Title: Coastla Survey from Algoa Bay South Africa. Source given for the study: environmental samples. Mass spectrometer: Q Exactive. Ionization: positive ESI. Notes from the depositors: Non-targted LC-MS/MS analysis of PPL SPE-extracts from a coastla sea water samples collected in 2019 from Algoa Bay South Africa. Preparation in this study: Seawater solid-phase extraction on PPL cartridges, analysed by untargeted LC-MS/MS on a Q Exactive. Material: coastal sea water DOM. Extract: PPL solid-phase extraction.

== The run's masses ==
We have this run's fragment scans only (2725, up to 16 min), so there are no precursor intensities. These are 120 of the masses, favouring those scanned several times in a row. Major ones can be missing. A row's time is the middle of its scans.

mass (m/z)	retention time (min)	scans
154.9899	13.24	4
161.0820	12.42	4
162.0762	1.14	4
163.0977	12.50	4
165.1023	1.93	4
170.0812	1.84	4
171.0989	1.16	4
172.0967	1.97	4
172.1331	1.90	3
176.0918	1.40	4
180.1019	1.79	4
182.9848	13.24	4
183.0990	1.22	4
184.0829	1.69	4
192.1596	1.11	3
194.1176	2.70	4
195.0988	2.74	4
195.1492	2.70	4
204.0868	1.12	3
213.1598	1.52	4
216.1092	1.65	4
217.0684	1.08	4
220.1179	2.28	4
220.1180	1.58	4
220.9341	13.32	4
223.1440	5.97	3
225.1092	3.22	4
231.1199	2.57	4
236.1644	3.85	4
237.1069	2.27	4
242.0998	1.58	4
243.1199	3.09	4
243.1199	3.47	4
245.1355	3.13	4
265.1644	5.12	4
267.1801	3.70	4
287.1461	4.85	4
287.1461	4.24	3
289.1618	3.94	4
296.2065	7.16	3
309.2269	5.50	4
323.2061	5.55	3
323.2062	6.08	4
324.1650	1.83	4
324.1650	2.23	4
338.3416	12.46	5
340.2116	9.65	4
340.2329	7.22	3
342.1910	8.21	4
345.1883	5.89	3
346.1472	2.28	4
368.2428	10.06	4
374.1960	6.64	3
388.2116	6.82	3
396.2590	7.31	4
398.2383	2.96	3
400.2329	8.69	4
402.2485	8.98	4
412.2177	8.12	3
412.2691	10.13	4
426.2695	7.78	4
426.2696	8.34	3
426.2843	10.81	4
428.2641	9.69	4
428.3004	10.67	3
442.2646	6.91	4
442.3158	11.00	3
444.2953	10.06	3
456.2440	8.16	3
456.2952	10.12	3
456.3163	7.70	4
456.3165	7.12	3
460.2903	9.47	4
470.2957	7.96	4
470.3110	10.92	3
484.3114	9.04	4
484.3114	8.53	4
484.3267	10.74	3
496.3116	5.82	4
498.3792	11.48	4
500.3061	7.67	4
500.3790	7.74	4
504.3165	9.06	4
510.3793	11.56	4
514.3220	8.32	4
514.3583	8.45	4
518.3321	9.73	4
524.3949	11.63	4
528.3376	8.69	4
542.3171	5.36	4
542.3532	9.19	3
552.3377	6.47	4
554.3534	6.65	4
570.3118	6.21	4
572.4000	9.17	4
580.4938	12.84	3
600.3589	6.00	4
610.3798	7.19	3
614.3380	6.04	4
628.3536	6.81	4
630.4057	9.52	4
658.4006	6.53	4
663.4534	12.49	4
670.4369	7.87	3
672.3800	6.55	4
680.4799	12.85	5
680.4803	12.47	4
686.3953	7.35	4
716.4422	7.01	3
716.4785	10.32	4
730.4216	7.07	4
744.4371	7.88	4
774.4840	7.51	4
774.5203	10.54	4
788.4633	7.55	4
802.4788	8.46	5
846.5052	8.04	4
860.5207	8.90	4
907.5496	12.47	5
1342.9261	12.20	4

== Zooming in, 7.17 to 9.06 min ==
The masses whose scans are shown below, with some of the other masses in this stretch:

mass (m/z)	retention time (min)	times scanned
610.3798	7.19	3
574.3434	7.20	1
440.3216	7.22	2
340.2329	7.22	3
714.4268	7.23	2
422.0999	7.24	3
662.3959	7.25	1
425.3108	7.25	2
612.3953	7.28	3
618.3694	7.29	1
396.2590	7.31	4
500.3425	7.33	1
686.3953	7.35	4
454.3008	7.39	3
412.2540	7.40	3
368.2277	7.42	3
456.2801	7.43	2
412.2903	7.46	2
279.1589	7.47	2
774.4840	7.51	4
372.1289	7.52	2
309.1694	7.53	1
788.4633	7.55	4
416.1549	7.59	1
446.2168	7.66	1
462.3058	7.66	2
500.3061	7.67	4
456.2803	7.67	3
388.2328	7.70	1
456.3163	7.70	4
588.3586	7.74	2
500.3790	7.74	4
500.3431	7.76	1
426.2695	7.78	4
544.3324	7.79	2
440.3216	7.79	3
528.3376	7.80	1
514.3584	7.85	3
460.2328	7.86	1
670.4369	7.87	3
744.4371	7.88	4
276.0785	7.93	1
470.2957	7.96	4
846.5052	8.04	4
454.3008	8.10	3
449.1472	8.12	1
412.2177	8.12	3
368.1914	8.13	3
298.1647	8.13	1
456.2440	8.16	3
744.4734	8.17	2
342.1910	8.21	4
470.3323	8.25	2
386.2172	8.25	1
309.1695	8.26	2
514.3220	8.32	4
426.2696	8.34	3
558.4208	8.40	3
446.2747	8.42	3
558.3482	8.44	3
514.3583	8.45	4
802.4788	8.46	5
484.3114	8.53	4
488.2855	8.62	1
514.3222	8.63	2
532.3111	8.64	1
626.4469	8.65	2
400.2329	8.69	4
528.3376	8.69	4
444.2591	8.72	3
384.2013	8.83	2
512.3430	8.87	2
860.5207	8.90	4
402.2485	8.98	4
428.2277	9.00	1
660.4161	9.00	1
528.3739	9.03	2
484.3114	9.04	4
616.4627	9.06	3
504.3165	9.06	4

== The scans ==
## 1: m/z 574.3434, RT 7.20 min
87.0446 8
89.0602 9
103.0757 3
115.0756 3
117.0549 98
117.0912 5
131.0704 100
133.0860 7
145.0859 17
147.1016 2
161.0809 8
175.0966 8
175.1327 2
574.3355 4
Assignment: Ion C25H52NO13+, likely [M+NH4]+ of C25H48O13; structure open.
Peaks:
  87.0446: C4H7O2+
  89.0602: C4H9O2+
  117.0549: C5H9O3+
  117.0912: C6H13O2+
  131.0704: C6H11O3+
  133.0860: C6H13O3+
  145.0859: C7H13O3+
  161.0809: C7H13O4+
  175.0966: C8H15O4+
Structure candidates for C25H48O13 [M+NH4]+, most likely first:
  C=COCCOCCOCCOCCOCCOCCOCCOCCOCCOCCOCCC(=O)O (14%)
  not listed (86%)

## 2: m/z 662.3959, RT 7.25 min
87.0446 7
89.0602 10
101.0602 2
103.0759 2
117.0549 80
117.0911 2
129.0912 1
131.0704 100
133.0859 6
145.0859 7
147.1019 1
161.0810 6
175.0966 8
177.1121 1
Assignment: Ion C29H60NO15+, likely [M+NH4]+ of C29H56O15; structure open. Likely class: Carboxylic acids and derivatives.
Peaks:
  87.0446: C4H7O2+
  89.0602: C4H9O2+
  117.0549: C5H9O3+
  131.0704: C6H11O3+
  133.0859: C6H13O3+
  145.0859: C7H13O3+
  161.0810: C7H13O4+
  175.0966: C8H15O4+
Structure candidates for C29H56O15 [M+NH4]+, most likely first:
  CCOC(=O)CCOCCOCCOCCOCCOCCOCCOCCOCCOCCOCCOCCC(=O)OC (8%)
  COC(=O)COCCOCCOCCOCCOCCOCCOCCOCCOCCOCCOCC(=O)OC(C)(C)C (7%)
  not listed (85%)

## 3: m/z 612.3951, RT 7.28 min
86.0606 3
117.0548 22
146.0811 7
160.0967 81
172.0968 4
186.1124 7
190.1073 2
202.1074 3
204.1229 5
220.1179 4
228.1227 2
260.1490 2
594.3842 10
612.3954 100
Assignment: Level 4: C29H57NO12 | [M+H]+.
Peaks:
  117.0548: C5H9O3+
  146.0811: C6H12NO3+
  160.0967: C7H14NO3+
  172.0968: C8H14NO3+
  186.1124: C9H16NO3+
  202.1074: C9H16NO4+
  204.1229: C9H18NO4+
  220.1179: C9H18NO5+
  594.3842: C29H56NO11+ (loss of H2O)
  612.3954: C29H58NO12+ (precursor)

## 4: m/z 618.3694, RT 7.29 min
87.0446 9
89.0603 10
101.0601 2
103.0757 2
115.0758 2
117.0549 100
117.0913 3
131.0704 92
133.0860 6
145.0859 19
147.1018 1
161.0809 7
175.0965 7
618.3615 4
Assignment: Ion C27H56NO14+, likely [M+NH4]+ of C27H52O14; structure open. Likely class: Carboxylic acids and derivatives.
Peaks:
  87.0446: C4H7O2+
  89.0603: C4H9O2+
  117.0549: C5H9O3+
  131.0704: C6H11O3+
  133.0860: C6H13O3+
  145.0859: C7H13O3+
  161.0809: C7H13O4+
  175.0965: C8H15O4+
Structure candidates, most likely first:
  COC(=O)COCCOCCOCCOCCOCCOCCOCCOCCOCCOCC(=O)OC(C)(C)C as [M+NH4]+ (8%)
  CCOC(=O)CCOCCOCCOCCOCCOCCOCCOCCOCCOCCOCCC(=O)OC as [M+NH4]+ (8%)
  NCCOCCOCCOCCOCCOCCOCCOCCOCCOCCOCCOCCOCCC(=O)O as [M+H]+ (4%)
  not listed (80%)

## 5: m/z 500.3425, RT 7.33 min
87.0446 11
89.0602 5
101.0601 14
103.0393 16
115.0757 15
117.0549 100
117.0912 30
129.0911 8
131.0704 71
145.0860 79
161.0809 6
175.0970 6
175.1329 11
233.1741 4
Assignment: Ion C23H50NO10+, likely [M+NH4]+ of C23H46O10; structure open.
Peaks:
  87.0446: C4H7O2+
  89.0602: C4H9O2+
  101.0601: C5H9O2+
  103.0393: C4H7O3+
  115.0757: C6H11O2+
  117.0549: C5H9O3+
  117.0912: C6H13O2+
  129.0911: C7H13O2+
  131.0704: C6H11O3+
  145.0860: C7H13O3+
  161.0809: C7H13O4+
  175.0970: C8H15O4+
  175.1329: C9H19O3+
  233.1741: C12H25O4+

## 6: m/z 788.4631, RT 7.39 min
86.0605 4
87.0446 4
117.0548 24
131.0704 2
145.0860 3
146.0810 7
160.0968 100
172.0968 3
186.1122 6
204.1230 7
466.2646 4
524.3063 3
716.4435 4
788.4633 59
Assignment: Low-mass fragments fit 160.0968 C7H14NO3+, 146.0810 C6H12NO3+, 117.0548 C5H9O3+. No confident formula. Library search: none.

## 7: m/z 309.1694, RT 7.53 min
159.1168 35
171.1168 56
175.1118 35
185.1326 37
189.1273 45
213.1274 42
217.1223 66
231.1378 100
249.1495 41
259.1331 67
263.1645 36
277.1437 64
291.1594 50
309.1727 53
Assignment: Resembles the [M+H]+ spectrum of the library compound (COC(=O)C1=CC(O)C23OOC1CC2(C)CCC3C(C)C, m/z 297.1697); the precursor differs by +C. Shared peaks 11, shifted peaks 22. So [M+H]+ of C17H24O5. Treat the relationship as a lead only.
Peaks:
  159.1168: C12H15+ (loss of C5H10O5)
  171.1168: C13H15+ (loss of C4H10O5)
  175.1118: C12H15O+ (loss of C5H10O4)
  185.1326: C14H17+ (loss of C3H8O5)
  189.1273: C13H17O+ (loss of C4H8O4)
  213.1274: C15H17O+
  217.1223: C14H17O2+ (loss of C3H8O3)
  231.1378: C15H19O2+ (loss of C2H6O3)
  259.1331: C16H19O3+
  277.1437: C16H21O4+ (loss of CH4O)
  291.1594: C17H23O4+ (loss of H2O)
  309.1727: C17H25O5+ (precursor)

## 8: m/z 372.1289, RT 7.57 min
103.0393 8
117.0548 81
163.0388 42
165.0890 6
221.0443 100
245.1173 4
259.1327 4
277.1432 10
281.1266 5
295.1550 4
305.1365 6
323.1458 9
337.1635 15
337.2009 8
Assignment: Ion C16H22NO9+, likely [M+NH4]+ of C16H18O9; structure open.
Peaks:
  103.0393: C4H7O3+
  117.0548: C5H9O3+
  163.0388: C9H7O3+
  221.0443: C11H9O5+ (loss of C5H13NO4)
  245.1173: C15H17O3+ (loss of CH5NO6)

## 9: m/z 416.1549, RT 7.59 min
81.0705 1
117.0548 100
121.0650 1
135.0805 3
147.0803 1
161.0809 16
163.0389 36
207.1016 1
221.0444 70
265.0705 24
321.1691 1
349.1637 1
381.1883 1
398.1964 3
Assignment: Ion C18H26NO10+, likely [M+NH4]+ of C18H22O10; structure open.
Peaks:
  117.0548: C5H9O3+
  161.0809: C7H13O4+
  163.0389: C9H7O3+
  221.0444: C11H9O5+ (loss of C7H17NO5)
  265.0705: C13H13O6+ (loss of C5H13NO4)

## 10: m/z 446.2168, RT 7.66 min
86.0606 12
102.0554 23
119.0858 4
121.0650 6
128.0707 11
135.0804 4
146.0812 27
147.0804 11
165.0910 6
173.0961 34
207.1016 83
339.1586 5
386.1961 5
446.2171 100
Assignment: Ion formula C24H32NO7+; adduct and structure open. Likely class: Benzene and substituted derivatives.
Peaks:
  86.0606: C4H8NO+
  102.0554: C4H8NO2+
  119.0858: C9H11+
  121.0650: C8H9O+
  128.0707: C6H10NO2+
  135.0804: C9H11O+
  146.0812: C6H12NO3+
  147.0804: C10H11O+
  165.0910: C10H13O2+
  173.0961: C12H13O+
  207.1016: C12H15O3+
  339.1586: C21H23O4+ (loss of C3H9NO3)
  386.1961: C22H28NO5+ (loss of C2H4O2)
  446.2171: C24H32NO7+ (precursor)

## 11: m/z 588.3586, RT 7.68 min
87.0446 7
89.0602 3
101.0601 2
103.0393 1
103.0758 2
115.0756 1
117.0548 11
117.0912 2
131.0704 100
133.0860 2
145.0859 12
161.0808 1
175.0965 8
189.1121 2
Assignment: Ion C26H54NO13+, likely [M+NH4]+ of C26H50O13; structure open. Likely class: Carboxylic acids and derivatives.
Peaks:
  87.0446: C4H7O2+
  117.0548: C5H9O3+
  131.0704: C6H11O3+
  145.0859: C7H13O3+
  175.0965: C8H15O4+
Structure candidates for C26H50O13 [M+NH4]+, most likely first:
  CCOC(=O)CCOCCOCCOCCOCCOCCOCCOCCOCCOCCC(=O)OCC (13%)
  COC(=O)CCOCCOCCOCCOCCOCCOCCOCCOCCOCC(=O)OC(C)(C)C (9%)
  not listed (78%)

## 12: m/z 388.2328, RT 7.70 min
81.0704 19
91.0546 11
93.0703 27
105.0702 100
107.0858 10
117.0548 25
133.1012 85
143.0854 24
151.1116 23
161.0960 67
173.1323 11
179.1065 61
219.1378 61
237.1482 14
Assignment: Ion C19H34NO7+, likely [M+NH4]+ of C19H30O7; structure open.
Peaks:
  81.0704: C6H9+
  91.0546: C7H7+
  93.0703: C7H9+
  105.0702: C8H9+
  107.0858: C8H11+
  117.0548: C5H9O3+
  133.1012: C10H13+
  143.0854: C11H11+
  151.1116: C10H15O+
  161.0960: C11H13O+
  173.1323: C13H17+
  179.1065: C11H15O2+
  237.1482: C14H21O3+ (loss of C5H13NO4)

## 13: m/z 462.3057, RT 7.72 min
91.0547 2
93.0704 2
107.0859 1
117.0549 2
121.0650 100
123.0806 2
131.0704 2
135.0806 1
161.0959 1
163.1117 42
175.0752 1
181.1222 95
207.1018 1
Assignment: Ion formula probably C23H44NO8+. This ion alone may not settle the call.
Peaks:
  121.0650: C8H9O+
  163.1117: C11H15O+
  181.1222: C11H17O2+

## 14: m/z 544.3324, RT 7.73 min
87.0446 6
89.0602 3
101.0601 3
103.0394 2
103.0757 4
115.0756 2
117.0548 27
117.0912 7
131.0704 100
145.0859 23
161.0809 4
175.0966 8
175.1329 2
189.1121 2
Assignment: Ion C24H50NO12+, likely [M+NH4]+ of C24H46O12; structure open.
Peaks:
  87.0446: C4H7O2+
  117.0548: C5H9O3+
  117.0912: C6H13O2+
  131.0704: C6H11O3+
  145.0859: C7H13O3+
  175.0966: C8H15O4+

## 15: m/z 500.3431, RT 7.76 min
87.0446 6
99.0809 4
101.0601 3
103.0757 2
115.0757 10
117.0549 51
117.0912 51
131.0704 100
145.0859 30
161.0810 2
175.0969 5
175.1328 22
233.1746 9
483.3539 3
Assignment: Ion C23H50NO10+, likely [M+NH4]+ of C23H46O10; structure open.
Peaks:
  87.0446: C4H7O2+
  115.0757: C6H11O2+
  117.0549: C5H9O3+
  117.0912: C6H13O2+
  131.0704: C6H11O3+
  145.0859: C7H13O3+
  175.0969: C8H15O4+
  175.1328: C9H19O3+
  233.1746: C12H25O4+

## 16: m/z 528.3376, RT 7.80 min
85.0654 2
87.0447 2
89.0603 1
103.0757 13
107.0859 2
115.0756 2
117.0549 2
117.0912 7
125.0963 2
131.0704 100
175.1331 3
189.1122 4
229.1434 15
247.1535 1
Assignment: Ion C24H50NO11+, likely [M+NH4]+ of C24H46O11; structure open.
Peaks:
  103.0757: C5H11O2+
  117.0912: C6H13O2+
  131.0704: C6H11O3+
  189.1122: C9H17O4+
  229.1434: C12H21O4+

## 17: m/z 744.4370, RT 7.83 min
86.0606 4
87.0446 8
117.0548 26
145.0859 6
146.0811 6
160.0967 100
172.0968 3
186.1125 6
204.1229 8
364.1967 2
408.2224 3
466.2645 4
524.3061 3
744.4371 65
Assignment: The ion is best explained as C34H66NO16+.
Peaks:
  87.0446: C4H7O2+
  117.0548: C5H9O3+
  145.0859: C7H13O3+
  146.0811: C6H12NO3+
  160.0967: C7H14NO3+
  186.1125: C9H16NO3+
  204.1229: C9H18NO4+
  466.2645: C21H40NO10+
  744.4371: C34H66NO16+ (precursor)

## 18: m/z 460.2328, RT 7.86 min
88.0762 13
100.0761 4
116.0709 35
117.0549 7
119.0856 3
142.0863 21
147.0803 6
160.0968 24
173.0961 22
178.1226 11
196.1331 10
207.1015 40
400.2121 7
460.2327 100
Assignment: Ion formula probably C25H34NO7+.
Peaks:
  88.0762: C4H10NO+
  100.0761: C5H10NO+
  116.0709: C5H10NO2+
  117.0549: C5H9O3+
  119.0856: C9H11+
  142.0863: C7H12NO2+
  147.0803: C10H11O+
  160.0968: C7H14NO3+
  173.0961: C12H13O+
  178.1226: C11H16NO+
  196.1331: C11H18NO2+
  207.1015: C12H15O3+
  400.2121: C23H30NO5+ (loss of C2H4O2)
  460.2327: C25H34NO7+ (precursor)

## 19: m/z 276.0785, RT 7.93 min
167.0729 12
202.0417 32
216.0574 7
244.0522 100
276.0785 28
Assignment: Ion C15H15ClNO2+, likely [M+H]+ of C15H14ClNO2; structure open.
Peaks:
  167.0729: C12H9N+•
  202.0417: C12H9ClN+ (loss of C3H6O2)
  216.0574: C13H11ClN+ (loss of C2H4O2)
  244.0522: C14H11ClNO+ (loss of CH4O)
  276.0785: C15H15ClNO2+ (precursor)
Structure candidates for C15H14ClNO2 [M+H]+, most likely first:
  methyl 3-(4-chlorophenyl)-3-pyridin-2-ylpropanoate, COC(=O)CC(c1ccc(Cl)cc1)c1ccccn1 (in silico) (20%)
  not listed (80%)

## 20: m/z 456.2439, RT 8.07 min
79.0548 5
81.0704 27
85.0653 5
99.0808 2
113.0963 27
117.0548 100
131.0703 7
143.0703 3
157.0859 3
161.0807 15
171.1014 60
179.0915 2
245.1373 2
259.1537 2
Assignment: Ion C19H38NO11+, likely [M+NH4]+ of C19H34O11; structure open.
Peaks:
  79.0548: C6H7+
  81.0704: C6H9+
  85.0653: C5H9O+
  113.0963: C7H13O+
  117.0548: C5H9O3+
  131.0703: C6H11O3+
  161.0807: C7H13O4+
  171.1014: C9H15O3+

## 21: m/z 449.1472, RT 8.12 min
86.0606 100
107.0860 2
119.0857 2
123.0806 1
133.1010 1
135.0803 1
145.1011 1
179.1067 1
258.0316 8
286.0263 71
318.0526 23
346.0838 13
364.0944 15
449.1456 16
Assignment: Ion C22H26ClN2O6+, likely [M+H]+ of C22H25ClN2O6; structure open.
Peaks:
  86.0606: C4H8NO+
  258.0316: C14H9ClNO2+ (loss of C8H17NO4)
  286.0263: C15H9ClNO3+ (loss of C7H17NO3)
  318.0526: C16H13ClNO4+ (loss of C6H13NO2)
  346.0838: C18H17ClNO4+ (loss of C4H9NO2)
  364.0944: C18H19ClNO5+ (loss of C4H7NO)
  449.1456: C22H26ClN2O6+ (precursor)
Structure candidates for C22H25ClN2O6 [M+H]+, most likely first:
  CCOC(=O)c1c(COCCNC(C)=O)nc(C)c(C(=O)OC)c1-c1ccccc1Cl (in silico) (20%)
  not listed (80%)

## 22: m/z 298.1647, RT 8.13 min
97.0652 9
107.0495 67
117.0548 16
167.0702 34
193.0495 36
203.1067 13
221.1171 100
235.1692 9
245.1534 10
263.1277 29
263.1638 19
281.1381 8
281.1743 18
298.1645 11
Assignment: Ion C15H24NO5+, likely [M+NH4]+ of C15H20O5; structure open.
Peaks:
  97.0652: C6H9O+
  107.0495: C7H7O+ (loss of C8H17NO4)
  117.0548: C5H9O3+ (loss of C10H15NO2)
  167.0702: C9H11O3+ (loss of C6H13NO2)
  203.1067: C13H15O2+
  221.1171: C13H17O3+ (loss of C2H7NO2)
  263.1277: C15H19O4+ (loss of H2O + NH3)
  281.1381: C15H21O5+ (loss of NH3)
  298.1645: C15H24NO5+ (precursor)

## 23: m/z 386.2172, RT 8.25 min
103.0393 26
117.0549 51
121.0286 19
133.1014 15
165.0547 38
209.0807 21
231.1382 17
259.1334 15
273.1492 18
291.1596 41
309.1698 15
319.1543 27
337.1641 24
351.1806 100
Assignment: Ion C19H32NO7+, likely [M+NH4]+ of C19H28O7; structure open.
Peaks:
  103.0393: C4H7O3+
  117.0549: C5H9O3+
  121.0286: C7H5O2+
  133.1014: C10H13+
  165.0547: C9H9O3+
  209.0807: C11H13O4+ (loss of C8H19NO3)
  259.1334: C16H19O3+
  273.1492: C17H21O3+
  291.1596: C17H23O4+
  309.1698: C17H25O5+ (loss of C2H7NO2)
  319.1543: C18H23O5+
  337.1641: C18H25O6+
  351.1806: C19H27O6+ (loss of H2O + NH3)

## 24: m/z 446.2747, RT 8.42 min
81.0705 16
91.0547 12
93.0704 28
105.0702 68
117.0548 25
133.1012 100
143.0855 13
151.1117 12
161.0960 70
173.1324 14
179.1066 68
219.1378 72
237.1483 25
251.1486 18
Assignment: Ion formula C22H40NO8+; adduct and structure open.
Peaks:
  81.0705: C6H9+
  91.0547: C7H7+
  93.0704: C7H9+
  105.0702: C8H9+
  117.0548: C5H9O3+
  133.1012: C10H13+
  143.0855: C11H11+
  151.1117: C10H15O+
  161.0960: C11H13O+
  173.1324: C13H17+
  179.1066: C11H15O2+
  219.1378: C14H19O2+
  237.1483: C14H21O3+
  251.1486: C11H23O6+ (loss of C11H17NO2)

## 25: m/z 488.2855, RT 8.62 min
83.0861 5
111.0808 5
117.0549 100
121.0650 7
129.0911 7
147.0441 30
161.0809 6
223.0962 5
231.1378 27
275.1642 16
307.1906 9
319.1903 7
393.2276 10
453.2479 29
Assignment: Ion C24H42NO9+, likely [M+NH4]+ of C24H38O9; structure open.
Peaks:
  83.0861: C6H11+
  111.0808: C7H11O+
  117.0549: C5H9O3+
  121.0650: C8H9O+
  129.0911: C7H13O2+
  147.0441: C9H7O2+
  161.0809: C7H13O4+
  223.0962: C12H15O4+
  231.1378: C15H19O2+
  307.1906: C18H27O4+ (loss of C6H15NO5)
  393.2276: C22H33O6+
  453.2479: C24H37O8+ (loss of H2O + NH3)

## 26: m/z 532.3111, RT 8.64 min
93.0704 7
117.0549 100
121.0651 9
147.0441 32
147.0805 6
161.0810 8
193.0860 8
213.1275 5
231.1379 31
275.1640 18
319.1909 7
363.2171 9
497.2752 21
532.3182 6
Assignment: Ion C26H46NO10+, likely [M+NH4]+ of C26H42O10; structure open.
Peaks:
  93.0704: C7H9+
  117.0549: C5H9O3+
  121.0651: C8H9O+
  147.0441: C9H7O2+
  147.0805: C10H11O+
  161.0810: C7H13O4+
  193.0860: C11H13O3+
  213.1275: C15H17O+
  231.1379: C15H19O2+
  275.1640: C17H23O3+
  497.2752: C26H41O9+ (loss of H2O + NH3)
  532.3182: C26H46NO10+ (precursor)

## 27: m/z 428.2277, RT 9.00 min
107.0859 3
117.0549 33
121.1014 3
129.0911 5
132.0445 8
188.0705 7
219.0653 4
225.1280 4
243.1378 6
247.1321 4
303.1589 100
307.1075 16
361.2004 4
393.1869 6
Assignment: Formula candidates: C21H34NO8+, score 0.66. Top candidate: [M+NH4]+ of C21H30O8. If C21H34NO8+: fragment formulas: 303.1589 C18H23O4+, 188.0705 C11H10NO2+, 129.0911 C7H13O2+, 117.0549 C5H9O3+. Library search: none.

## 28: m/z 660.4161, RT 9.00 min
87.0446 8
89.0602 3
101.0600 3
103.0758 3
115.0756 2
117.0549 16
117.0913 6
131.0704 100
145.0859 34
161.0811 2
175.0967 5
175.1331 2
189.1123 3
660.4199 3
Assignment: Ion C30H62NO14+, likely [M+NH4]+ of C30H58O14; structure open.
Peaks:
  87.0446: C4H7O2+
  117.0549: C5H9O3+
  117.0913: C6H13O2+
  131.0704: C6H11O3+
  145.0859: C7H13O3+
  175.0967: C8H15O4+
  660.4199: C30H62NO14+ (precursor)

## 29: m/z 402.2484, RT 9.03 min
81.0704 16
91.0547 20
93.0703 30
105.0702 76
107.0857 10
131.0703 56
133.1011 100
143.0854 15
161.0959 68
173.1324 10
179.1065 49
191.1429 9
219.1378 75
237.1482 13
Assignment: Ion C20H36NO7+, likely [M+NH4]+ of C20H32O7; structure open.
Peaks:
  81.0704: C6H9+
  91.0547: C7H7+
  93.0703: C7H9+
  105.0702: C8H9+
  107.0857: C8H11+
  131.0703: C6H11O3+
  133.1011: C10H13+
  143.0854: C11H11+
  161.0959: C11H13O+
  173.1324: C13H17+
  179.1065: C11H15O2+
  191.1429: C13H19O+
  219.1378: C14H19O2+
  237.1482: C14H21O3+ (loss of C6H15NO4)

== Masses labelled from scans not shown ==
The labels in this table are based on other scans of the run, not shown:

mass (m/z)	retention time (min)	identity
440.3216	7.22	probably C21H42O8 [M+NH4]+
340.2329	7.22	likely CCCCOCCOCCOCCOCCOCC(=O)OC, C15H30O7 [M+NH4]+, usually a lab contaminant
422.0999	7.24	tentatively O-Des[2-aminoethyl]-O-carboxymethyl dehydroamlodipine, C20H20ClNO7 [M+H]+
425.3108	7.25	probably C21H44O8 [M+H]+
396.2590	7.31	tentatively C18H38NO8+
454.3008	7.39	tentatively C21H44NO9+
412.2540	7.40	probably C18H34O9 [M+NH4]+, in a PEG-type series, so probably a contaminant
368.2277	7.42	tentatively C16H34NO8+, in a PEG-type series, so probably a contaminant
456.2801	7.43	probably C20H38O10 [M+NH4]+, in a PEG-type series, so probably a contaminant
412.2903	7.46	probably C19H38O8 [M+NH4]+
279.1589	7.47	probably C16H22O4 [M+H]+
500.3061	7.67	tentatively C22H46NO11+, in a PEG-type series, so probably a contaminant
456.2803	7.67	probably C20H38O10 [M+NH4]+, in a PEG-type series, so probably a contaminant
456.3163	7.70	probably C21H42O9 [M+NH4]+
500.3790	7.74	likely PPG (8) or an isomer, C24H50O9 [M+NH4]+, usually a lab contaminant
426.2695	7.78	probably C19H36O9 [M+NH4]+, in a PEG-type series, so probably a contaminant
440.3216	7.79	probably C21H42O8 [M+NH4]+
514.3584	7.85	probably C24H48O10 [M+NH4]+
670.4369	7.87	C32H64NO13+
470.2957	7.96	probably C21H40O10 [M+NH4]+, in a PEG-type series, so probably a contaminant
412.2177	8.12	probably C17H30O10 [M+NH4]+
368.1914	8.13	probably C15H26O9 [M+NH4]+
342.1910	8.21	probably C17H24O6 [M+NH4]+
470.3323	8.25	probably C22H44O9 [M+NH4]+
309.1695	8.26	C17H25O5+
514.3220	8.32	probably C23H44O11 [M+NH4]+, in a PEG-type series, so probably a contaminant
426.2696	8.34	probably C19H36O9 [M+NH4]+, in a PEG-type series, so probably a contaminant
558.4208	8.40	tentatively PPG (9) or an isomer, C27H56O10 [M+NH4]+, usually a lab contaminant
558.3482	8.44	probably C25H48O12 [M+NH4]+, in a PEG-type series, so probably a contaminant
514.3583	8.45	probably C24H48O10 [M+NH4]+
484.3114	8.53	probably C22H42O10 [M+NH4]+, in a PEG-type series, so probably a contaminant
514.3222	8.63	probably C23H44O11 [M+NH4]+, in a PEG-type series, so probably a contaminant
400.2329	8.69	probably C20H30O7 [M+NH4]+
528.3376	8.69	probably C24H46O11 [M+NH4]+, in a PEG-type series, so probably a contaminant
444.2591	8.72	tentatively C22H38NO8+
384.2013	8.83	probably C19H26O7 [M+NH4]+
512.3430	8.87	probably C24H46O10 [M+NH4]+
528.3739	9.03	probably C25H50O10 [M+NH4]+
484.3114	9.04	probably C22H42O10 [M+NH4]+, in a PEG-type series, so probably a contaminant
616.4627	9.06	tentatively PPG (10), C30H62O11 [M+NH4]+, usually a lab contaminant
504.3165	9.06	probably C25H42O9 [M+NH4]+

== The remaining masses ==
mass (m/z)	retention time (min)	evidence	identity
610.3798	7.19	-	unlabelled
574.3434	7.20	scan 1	probably C25H48O13 [M+NH4]+, in a PEG-type series, so probably a contaminant
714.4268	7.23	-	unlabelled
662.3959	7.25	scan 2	probably C29H56O15 [M+NH4]+, in a PEG-type series, so probably a contaminant
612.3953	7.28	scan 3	probably C29H57NO12 [M+H]+
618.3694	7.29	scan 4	probably C27H52O14 [M+NH4]+, in a PEG-type series, so probably a contaminant
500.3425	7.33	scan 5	probably C23H46O10 [M+NH4]+
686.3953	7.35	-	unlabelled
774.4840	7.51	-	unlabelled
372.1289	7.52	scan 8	probably C16H18O9 [M+NH4]+
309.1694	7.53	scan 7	probably C17H24O5 [M+H]+
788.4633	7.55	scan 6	unlabelled
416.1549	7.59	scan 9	probably C18H22O10 [M+NH4]+
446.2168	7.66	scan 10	C24H32NO7+
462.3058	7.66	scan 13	tentatively C23H44NO8+
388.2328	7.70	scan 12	probably C19H30O7 [M+NH4]+
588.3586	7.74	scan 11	probably C26H50O13 [M+NH4]+, in a PEG-type series, so probably a contaminant
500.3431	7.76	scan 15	probably C23H46O10 [M+NH4]+
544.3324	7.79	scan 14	probably C24H46O12 [M+NH4]+, in a PEG-type series, so probably a contaminant
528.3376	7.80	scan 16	probably C24H46O11 [M+NH4]+
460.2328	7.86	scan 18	tentatively C25H34NO7+
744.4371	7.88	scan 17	C34H66NO16+
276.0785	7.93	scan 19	probably C15H14ClNO2 [M+H]+
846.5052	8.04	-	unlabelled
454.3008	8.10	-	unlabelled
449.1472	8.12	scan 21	probably C22H25ClN2O6 [M+H]+
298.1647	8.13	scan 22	probably C15H20O5 [M+NH4]+
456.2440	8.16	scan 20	probably C19H34O11 [M+NH4]+
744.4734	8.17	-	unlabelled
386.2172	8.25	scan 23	probably C19H28O7 [M+NH4]+
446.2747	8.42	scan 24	C22H40NO8+
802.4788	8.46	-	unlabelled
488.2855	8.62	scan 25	probably C24H38O9 [M+NH4]+
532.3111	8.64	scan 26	probably C26H42O10 [M+NH4]+
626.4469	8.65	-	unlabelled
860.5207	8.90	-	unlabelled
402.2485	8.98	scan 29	probably C20H32O7 [M+NH4]+
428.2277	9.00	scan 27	unlabelled
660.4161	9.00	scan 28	probably C30H58O14 [M+NH4]+, in a PEG-type series, so probably a contaminant